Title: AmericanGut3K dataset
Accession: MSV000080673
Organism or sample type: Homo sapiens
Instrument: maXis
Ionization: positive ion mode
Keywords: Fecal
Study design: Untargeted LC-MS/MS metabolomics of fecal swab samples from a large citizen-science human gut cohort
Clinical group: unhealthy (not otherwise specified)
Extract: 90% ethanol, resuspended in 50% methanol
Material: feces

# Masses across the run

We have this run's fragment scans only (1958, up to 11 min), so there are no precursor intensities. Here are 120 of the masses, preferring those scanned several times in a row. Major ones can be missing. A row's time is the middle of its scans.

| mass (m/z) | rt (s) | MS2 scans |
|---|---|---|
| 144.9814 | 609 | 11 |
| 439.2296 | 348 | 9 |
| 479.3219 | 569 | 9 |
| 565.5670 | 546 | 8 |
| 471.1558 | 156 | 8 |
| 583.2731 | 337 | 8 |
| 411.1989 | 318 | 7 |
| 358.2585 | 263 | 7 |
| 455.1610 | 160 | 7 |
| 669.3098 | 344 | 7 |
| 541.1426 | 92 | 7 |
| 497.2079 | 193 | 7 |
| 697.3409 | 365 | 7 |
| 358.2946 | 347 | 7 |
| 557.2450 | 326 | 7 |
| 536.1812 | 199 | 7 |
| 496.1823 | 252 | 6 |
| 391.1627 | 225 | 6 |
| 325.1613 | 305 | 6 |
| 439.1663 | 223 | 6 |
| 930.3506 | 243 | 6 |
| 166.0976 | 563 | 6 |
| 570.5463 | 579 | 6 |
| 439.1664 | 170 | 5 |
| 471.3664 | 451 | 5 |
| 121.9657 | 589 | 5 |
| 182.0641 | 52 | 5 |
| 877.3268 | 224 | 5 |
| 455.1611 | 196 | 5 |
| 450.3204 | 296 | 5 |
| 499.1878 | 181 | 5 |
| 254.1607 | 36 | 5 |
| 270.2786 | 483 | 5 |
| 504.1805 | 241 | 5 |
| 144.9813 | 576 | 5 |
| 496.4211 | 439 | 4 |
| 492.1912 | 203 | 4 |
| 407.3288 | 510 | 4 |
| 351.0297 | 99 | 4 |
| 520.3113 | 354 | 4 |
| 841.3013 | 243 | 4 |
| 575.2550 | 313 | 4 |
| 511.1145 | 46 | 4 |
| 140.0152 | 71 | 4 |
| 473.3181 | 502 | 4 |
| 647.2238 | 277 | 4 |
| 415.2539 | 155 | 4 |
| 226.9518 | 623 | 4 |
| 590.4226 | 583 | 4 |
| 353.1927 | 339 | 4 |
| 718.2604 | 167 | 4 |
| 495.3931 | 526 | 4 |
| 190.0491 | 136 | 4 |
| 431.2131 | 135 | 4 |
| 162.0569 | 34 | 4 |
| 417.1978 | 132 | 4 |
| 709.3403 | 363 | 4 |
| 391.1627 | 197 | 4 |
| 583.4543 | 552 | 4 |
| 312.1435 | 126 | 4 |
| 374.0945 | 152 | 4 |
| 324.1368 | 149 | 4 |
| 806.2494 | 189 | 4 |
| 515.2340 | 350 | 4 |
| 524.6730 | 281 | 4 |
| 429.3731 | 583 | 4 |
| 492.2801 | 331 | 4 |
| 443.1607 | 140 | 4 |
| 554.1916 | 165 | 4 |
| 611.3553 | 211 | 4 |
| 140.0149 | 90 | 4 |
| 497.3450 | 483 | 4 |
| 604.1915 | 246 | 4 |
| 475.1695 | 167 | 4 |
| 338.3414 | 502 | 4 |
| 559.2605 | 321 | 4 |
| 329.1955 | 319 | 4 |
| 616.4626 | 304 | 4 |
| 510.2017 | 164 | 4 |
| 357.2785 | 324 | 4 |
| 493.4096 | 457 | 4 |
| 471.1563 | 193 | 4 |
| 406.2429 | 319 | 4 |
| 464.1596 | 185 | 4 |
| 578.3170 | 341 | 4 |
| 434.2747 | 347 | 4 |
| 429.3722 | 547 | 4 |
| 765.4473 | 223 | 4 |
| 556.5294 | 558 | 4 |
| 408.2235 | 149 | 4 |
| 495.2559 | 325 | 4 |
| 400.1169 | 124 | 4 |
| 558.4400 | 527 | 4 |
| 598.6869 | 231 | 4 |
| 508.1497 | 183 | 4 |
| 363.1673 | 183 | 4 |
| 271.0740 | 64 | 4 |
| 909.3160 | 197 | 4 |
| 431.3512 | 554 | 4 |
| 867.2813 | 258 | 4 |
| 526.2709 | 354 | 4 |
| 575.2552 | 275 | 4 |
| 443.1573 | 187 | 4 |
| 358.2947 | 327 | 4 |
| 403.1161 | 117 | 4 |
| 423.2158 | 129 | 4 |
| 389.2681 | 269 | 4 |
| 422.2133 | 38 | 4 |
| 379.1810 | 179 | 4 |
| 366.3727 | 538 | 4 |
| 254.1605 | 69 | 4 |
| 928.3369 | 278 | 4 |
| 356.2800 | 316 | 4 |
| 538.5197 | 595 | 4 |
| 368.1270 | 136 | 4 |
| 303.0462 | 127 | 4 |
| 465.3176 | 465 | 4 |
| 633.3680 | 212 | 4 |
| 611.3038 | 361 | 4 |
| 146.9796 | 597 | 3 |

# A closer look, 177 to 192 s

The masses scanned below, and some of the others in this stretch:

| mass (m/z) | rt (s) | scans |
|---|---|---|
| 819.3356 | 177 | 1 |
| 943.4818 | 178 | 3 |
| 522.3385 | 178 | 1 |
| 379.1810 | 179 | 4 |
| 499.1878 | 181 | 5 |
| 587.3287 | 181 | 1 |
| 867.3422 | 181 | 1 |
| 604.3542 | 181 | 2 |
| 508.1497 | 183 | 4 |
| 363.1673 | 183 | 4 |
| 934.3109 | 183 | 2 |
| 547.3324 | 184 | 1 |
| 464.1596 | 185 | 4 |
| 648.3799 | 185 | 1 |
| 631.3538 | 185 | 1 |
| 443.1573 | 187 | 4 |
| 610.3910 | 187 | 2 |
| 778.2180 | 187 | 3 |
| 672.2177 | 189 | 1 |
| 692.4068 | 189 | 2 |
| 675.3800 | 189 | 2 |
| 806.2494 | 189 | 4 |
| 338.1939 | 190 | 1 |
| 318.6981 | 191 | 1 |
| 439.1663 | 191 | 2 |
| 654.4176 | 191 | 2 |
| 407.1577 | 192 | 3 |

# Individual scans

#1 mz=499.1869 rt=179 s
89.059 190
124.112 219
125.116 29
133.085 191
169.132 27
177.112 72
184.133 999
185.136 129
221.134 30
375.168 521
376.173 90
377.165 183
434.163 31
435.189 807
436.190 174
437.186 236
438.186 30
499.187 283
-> Low-mass fragments fit 124.112 C8H14N+, 89.059 C4H9O2+.

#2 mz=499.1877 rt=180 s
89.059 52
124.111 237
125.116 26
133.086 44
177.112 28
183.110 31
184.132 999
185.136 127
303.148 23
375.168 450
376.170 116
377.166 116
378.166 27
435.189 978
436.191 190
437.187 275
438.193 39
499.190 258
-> Low-mass fragments fit 124.111 C8H14N+, 89.059 C4H9O2+.

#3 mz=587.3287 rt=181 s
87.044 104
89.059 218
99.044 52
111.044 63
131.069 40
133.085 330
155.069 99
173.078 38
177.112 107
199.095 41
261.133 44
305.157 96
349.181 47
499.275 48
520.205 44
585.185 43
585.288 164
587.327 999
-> Tentative composition C26H51O14+.
Peak formulas, by exact mass:
  587.327 = precursor
  499.275 = C22H43O12+ (loss of C4H8O2)
  305.157 = C14H25O7+
  261.133 = C12H21O6+
  199.095 = C10H15O4+
  177.112 = C8H17O4+
  155.069 = C8H11O3+
  133.085 = C6H13O3+
  131.069 = C6H11O3+
  111.044 = C6H7O2+
  99.044 = C5H7O2+
  89.059 = C4H9O2+
  87.044 = C4H7O2+
Ranked candidates for C26H50O14 [M+H]+:
  OCCOCCOCCOCCOCCOC1COC2C(OCCOCCOCCOCCOCCO)COC12 (in silico): 0.08
  O=C(CCCCC(=O)OCCOCCOCCOCCOCCO)OCCOCCOCCOCCOCCO (in silico): 0.05
  not listed: 0.87

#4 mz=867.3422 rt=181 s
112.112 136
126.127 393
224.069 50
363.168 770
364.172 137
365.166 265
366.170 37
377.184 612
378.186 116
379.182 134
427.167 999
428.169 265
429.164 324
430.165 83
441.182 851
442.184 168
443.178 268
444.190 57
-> Low-mass fragments fit 126.127 C8H16N+, 112.112 C7H14N+.

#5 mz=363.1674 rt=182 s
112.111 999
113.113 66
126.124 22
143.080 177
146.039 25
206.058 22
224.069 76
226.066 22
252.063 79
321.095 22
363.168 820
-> Low-mass fragments fit 143.080 C6H11N2O2+, 112.111 C7H14N+.

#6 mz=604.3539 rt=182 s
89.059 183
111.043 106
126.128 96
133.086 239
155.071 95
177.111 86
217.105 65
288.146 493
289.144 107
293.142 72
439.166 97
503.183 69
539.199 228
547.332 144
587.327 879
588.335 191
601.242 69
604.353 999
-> Likely formula C26H50O14 ([M+NH4]+, ion C26H54NO14+). This scan alone may not settle the call.
Peak formulas, by exact mass:
  604.353 = precursor
  587.327 = C26H51O14+ (loss of NH3)
  547.332 = C24H51O13+ (loss of C2H3NO)
  289.144 = C17H21O4+
  177.111 = C8H17O4+
  133.086 = C6H13O3+
  111.043 = C6H7O2+
  89.059 = C4H9O2+

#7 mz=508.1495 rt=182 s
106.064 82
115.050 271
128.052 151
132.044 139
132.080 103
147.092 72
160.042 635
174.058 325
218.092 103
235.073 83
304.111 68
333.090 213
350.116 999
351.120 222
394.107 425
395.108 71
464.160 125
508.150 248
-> Likely formula C21H25N5O8S ([M+H]+, ion C21H26N5O8S+).
Peak formulas, by exact mass:
  508.150 = precursor
  464.160 = C20H26N5O6S+ (loss of CO2)
  394.107 = C17H20N3O6S+
  350.116 = C16H20N3O4S+
  333.090 = C16H17N2O4S+
  304.111 = C15H18N3O2S+
  218.092 = C11H12N3O2+
  174.058 = C7H12NO2S+
  160.042 = C6H10NO2S+
  147.092 = C9H11N2+
  132.080 = C9H10N+
  132.044 = C8H6NO+
  128.052 = C6H10NS+
  115.050 = C4H7N2O2+
  106.064 = C7H8N+
Ranked candidates for C21H25N5O8S [M+H]+:
  CC1(C)SC(C(NC(=O)C(NC(=O)N2CCNC(=O)C2=O)c2ccccc2)C(=O)O)NC1C(=O)O (in silico): 0.13
  not listed: 0.87

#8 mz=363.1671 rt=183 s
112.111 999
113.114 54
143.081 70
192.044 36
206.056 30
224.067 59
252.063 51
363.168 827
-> Ranked ion formulas (unconfirmed): C17H23N4O5+, score 0.10. Low-mass fragments fit 143.081 C6H11N2O2+, 112.111 C7H14N+.

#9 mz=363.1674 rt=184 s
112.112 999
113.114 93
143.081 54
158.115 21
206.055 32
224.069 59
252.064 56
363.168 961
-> Low-mass fragments fit 143.081 C6H11N2O2+, 112.112 C7H14N+.

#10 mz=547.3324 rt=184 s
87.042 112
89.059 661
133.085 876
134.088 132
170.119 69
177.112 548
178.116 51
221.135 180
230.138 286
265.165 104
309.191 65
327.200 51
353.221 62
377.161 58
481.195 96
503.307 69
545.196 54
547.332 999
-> Likely dodecaethylene glycol, OCCOCCOCCOCCOCCOCCOCCOCCOCCOCCOCCOCCO (C24H50O13, [M+H]+). This scan alone may not settle the call.
Peak formulas, by exact mass:
  547.332 = precursor
  503.307 = C22H47O12+ (loss of C2H4O)
  327.200 = C14H31O8+
  309.191 = C14H29O7+
  265.165 = C12H25O6+
  177.112 = C8H17O4+
  133.085 = C6H13O3+
  89.059 = C4H9O2+
Ranked candidates for C24H50O13 [M+H]+:
  dodecaethylene glycol, OCCOCCOCCOCCOCCOCCOCCOCCOCCOCCOCCOCCO: 0.73
  not listed: 0.27

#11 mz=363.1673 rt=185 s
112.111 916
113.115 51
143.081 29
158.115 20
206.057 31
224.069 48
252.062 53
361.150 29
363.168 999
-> Low-mass fragments fit 112.111 C7H14N+.

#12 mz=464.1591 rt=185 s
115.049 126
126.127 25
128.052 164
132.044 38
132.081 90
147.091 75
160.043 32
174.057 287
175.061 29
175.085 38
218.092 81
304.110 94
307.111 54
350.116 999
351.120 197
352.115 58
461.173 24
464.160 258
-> Likely formula C20H25N5O6S ([M+H]+, ion C20H26N5O6S+). Likely class: Carboxylic acids and derivatives.
Peak formulas, by exact mass:
  464.160 = precursor
  350.116 = C16H20N3O4S+
  307.111 = C15H19N2O3S+
  304.110 = C15H18N3O2S+
  218.092 = C11H12N3O2+
  174.057 = C7H12NO2S+
  147.091 = C9H11N2+
  132.081 = C9H10N+
  128.052 = C6H10NS+
  115.049 = C4H7N2O2+
Ranked candidates for C20H25N5O6S [M+H]+:
  CC1(C)SC(CNC(=O)C(NC(=O)N2CCNC(=O)C2=O)c2ccccc2)NC1C(=O)O (in silico): 0.19
  not listed: 0.81

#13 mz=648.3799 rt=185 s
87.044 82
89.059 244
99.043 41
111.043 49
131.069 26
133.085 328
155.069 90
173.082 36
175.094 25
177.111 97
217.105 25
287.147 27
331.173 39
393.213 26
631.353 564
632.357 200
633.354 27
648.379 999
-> Likely formula C28H54O15 ([M+NH4]+, ion C28H58NO15+).
Peak formulas, by exact mass:
  648.379 = precursor
  631.353 = C28H55O15+ (loss of NH3)
  331.173 = C16H27O7+
  287.147 = C14H23O6+
  177.111 = C8H17O4+
  173.082 = C8H13O4+
  133.085 = C6H13O3+
  131.069 = C6H11O3+
  99.043 = C5H7O2+
  89.059 = C4H9O2+
  87.044 = C4H7O2+
Ranked candidates for C28H54O15 [M+NH4]+:
  OCCOCCOCCOCCOCCOCCOC1COC2C(OCCOCCOCCOCCOCCO)COC12 (in silico): 0.08
  O=C(O)CCCCC(=O)OCCOCCOCCOCCOCCOCCOCCOCCOCCOCCOCCO: 0.05
  not listed: 0.87

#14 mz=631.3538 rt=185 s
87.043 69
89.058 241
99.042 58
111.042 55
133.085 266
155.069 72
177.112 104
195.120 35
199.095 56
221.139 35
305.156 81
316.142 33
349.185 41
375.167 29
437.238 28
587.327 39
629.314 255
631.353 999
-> Appears at about the same time as scan 13, and the two masses fit one molecule, C28H54O15, as [M+NH4]+ there and [M+H]+ here. That would make the ion C28H55O15+.
Peak formulas, by exact mass:
  631.353 = precursor
  587.327 = C26H51O14+ (loss of C2H4O)
  437.238 = C20H37O10+
  349.185 = C16H29O8+
  199.095 = C10H15O4+
  177.112 = C8H17O4+
  155.069 = C8H11O3+
  133.085 = C6H13O3+
  89.058 = C4H9O2+

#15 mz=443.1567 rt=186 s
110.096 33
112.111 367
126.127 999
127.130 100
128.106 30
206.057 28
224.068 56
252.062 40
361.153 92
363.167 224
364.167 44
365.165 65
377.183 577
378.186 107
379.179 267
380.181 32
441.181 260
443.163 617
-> Low-mass fragments fit 126.127 C8H16N+, 112.111 C7H14N+.

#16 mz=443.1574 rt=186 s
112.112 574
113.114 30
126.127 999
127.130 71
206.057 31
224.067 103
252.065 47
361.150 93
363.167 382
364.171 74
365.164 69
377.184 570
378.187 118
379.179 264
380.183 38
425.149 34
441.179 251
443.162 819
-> Low-mass fragments fit 126.127 C8H16N+, 112.112 C7H14N+.

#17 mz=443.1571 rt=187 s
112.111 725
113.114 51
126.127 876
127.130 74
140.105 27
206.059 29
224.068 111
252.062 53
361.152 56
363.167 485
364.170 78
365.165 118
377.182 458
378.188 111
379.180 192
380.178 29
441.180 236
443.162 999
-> Low-mass fragments fit 126.127 C8H16N+, 112.111 C7H14N+.

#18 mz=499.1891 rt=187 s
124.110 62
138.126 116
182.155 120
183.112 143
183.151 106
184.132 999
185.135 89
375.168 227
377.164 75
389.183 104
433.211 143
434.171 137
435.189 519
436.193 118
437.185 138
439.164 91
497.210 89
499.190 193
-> Ranked ion formulas (unconfirmed): C26H31N2O6S+, score 0.13.

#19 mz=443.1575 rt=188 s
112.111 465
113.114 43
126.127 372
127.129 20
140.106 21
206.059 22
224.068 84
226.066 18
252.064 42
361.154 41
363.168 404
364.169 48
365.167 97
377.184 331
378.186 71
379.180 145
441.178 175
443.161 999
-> Low-mass fragments fit 126.127 C8H16N+, 112.111 C7H14N+.

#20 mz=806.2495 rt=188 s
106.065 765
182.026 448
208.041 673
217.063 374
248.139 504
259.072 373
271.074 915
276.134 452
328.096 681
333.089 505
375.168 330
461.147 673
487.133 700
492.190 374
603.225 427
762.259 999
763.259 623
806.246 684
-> Neutral losses: CO2 to 762.259. Low-mass fragments fit 106.065 C7H8N+.

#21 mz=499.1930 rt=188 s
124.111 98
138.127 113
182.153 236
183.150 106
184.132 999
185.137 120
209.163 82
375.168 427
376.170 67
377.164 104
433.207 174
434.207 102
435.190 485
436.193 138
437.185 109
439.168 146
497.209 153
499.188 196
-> Low-mass fragments fit 138.127 C9H16N+, 124.111 C8H14N+.

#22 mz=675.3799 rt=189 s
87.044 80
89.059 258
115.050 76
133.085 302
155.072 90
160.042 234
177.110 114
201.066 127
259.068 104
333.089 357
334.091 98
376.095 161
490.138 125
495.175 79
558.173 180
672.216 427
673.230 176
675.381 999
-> Tentative composition C30H59O16+. This scan alone may not settle the call.

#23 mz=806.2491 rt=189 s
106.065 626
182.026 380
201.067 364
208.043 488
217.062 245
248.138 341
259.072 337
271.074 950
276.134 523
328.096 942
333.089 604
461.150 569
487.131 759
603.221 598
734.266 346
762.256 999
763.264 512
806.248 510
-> Neutral losses: CO2 to 762.256. Low-mass fragments fit 106.065 C7H8N+.

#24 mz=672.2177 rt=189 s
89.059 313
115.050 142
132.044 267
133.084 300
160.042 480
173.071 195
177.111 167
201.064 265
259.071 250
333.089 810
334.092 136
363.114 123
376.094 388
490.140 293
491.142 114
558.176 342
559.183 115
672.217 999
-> Low-mass fragments fit 89.059 C4H9O2+.

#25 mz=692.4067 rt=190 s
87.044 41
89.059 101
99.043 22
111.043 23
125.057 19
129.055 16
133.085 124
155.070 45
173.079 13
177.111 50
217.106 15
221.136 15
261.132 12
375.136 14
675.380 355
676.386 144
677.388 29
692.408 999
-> Likely formula C30H58O16 ([M+NH4]+, ion C30H62NO16+).
Peak formulas, by exact mass:
  692.408 = precursor
  675.380 = C30H59O16+ (loss of NH3)
  217.106 = C10H17O5+
  177.111 = C8H17O4+
  155.070 = C8H11O3+
  133.085 = C6H13O3+
  129.055 = C6H9O3+
  111.043 = C6H7O2+
  99.043 = C5H7O2+
  89.059 = C4H9O2+
  87.044 = C4H7O2+
Ranked candidates for C30H58O16 [M+NH4]+:
  OCCOCCOCCOCCOCCOCCOC1COC2C(OCCOCCOCCOCCOCCOCCO)COC12 (in silico): 0.08
  O=C(O)CCCCC(=O)OCCOCCOCCOCCOCCOCCOCCOCCOCCOCCOCCOCCO: 0.04
  O=C(CCCCC(=O)OCCOCCOCCOCCOCCOCCO)OCCOCCOCCOCCOCCOCCO (in silico): 0.03
  not listed: 0.85

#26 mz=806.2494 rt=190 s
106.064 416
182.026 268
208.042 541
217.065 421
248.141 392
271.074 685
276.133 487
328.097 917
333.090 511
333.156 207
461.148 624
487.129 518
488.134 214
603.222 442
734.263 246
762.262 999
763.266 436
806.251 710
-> Low-mass fragments fit 106.064 C7H8N+.

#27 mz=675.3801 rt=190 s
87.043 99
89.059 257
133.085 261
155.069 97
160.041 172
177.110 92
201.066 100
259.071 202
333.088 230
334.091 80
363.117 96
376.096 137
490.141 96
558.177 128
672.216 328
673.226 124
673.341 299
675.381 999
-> Elutes with scan 25, and together they fit one molecule, C30H58O16, as [M+NH4]+ there and [M+H]+ here. The ion is then C30H59O16+.

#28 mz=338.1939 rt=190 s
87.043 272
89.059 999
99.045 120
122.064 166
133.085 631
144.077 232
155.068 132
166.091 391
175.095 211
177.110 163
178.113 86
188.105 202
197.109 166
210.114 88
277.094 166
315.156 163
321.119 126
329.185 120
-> Likely formula C16H29NO5 ([M+Na]+, ion C16H29NNaO5+). This ion alone may not settle the call.
Peak formulas, by exact mass:
  188.105 = C10H15NNaO+
  175.095 = C8H15O4+
  155.068 = C6H12NaO3+
  144.077 = C8H11NNa+
  133.085 = C6H13O3+
  89.059 = C4H9O2+
  87.043 = C4H7O2+

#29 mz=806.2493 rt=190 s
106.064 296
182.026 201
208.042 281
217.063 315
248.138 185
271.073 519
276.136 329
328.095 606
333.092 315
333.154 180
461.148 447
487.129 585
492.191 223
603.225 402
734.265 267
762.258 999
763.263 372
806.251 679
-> Neutral losses: CO2 to 762.258. Low-mass fragments fit 106.064 C7H8N+.

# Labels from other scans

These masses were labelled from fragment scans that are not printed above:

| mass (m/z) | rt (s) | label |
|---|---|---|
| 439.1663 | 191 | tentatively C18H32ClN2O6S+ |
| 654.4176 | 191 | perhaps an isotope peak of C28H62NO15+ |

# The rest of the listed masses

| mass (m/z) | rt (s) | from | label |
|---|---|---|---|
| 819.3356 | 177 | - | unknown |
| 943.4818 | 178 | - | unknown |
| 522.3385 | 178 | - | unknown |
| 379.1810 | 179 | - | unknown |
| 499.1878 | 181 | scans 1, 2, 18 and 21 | unknown |
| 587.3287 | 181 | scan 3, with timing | probably [M+H]+ of the molecule that gives 604.3542 (C26H50O14), in a PEG-type series, so probably a contaminant |
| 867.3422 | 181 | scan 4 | unknown |
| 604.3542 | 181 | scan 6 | probably C26H50O14 [M+NH4]+, in a PEG-type series, so probably a contaminant |
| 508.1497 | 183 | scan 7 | probably C21H25N5O8S [M+H]+ |
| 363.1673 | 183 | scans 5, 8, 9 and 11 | unknown |
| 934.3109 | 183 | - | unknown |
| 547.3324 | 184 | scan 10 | likely dodecaethylene glycol, C24H50O13 [M+H]+, usually a lab contaminant |
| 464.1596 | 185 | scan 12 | probably C20H25N5O6S [M+H]+ |
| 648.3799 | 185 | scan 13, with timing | probably [M+NH4]+ of the molecule that gives 631.3538 (C28H54O15), in a PEG-type series, so probably a contaminant |
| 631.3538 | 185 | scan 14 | probably C28H54O15 [M+H]+, in a PEG-type series, so probably a contaminant |
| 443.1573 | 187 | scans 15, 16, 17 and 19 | unknown |
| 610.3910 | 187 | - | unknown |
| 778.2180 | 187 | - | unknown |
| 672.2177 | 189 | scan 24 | unknown |
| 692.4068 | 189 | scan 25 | probably C30H58O16 [M+NH4]+, in a PEG-type series, so probably a contaminant |
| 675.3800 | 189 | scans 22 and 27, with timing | probably [M+H]+ of the molecule that gives 692.4068 (C30H58O16), in a PEG-type series, so probably a contaminant |
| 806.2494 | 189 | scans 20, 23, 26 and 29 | unknown |
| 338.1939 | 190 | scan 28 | probably C16H29NO5 [M+Na]+, in a PEG-type series, so probably a contaminant |
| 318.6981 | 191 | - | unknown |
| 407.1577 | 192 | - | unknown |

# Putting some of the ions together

- At 181 s, 2 masses probably come from one molecule, C26H50O14, in a PEG-type series, so probably a contaminant: 604.3542 [M+NH4]+ and 587.3287 [M+H]+.
- At 185 s, 2 masses probably come from one molecule, C28H54O15, in a PEG-type series, so probably a contaminant: 631.3538 [M+H]+ and 648.3799 [M+NH4]+.
- At 189 s, 2 masses probably come from one molecule, C30H58O16, in a PEG-type series, so probably a contaminant: 692.4068 [M+NH4]+ and 675.3800 [M+H]+.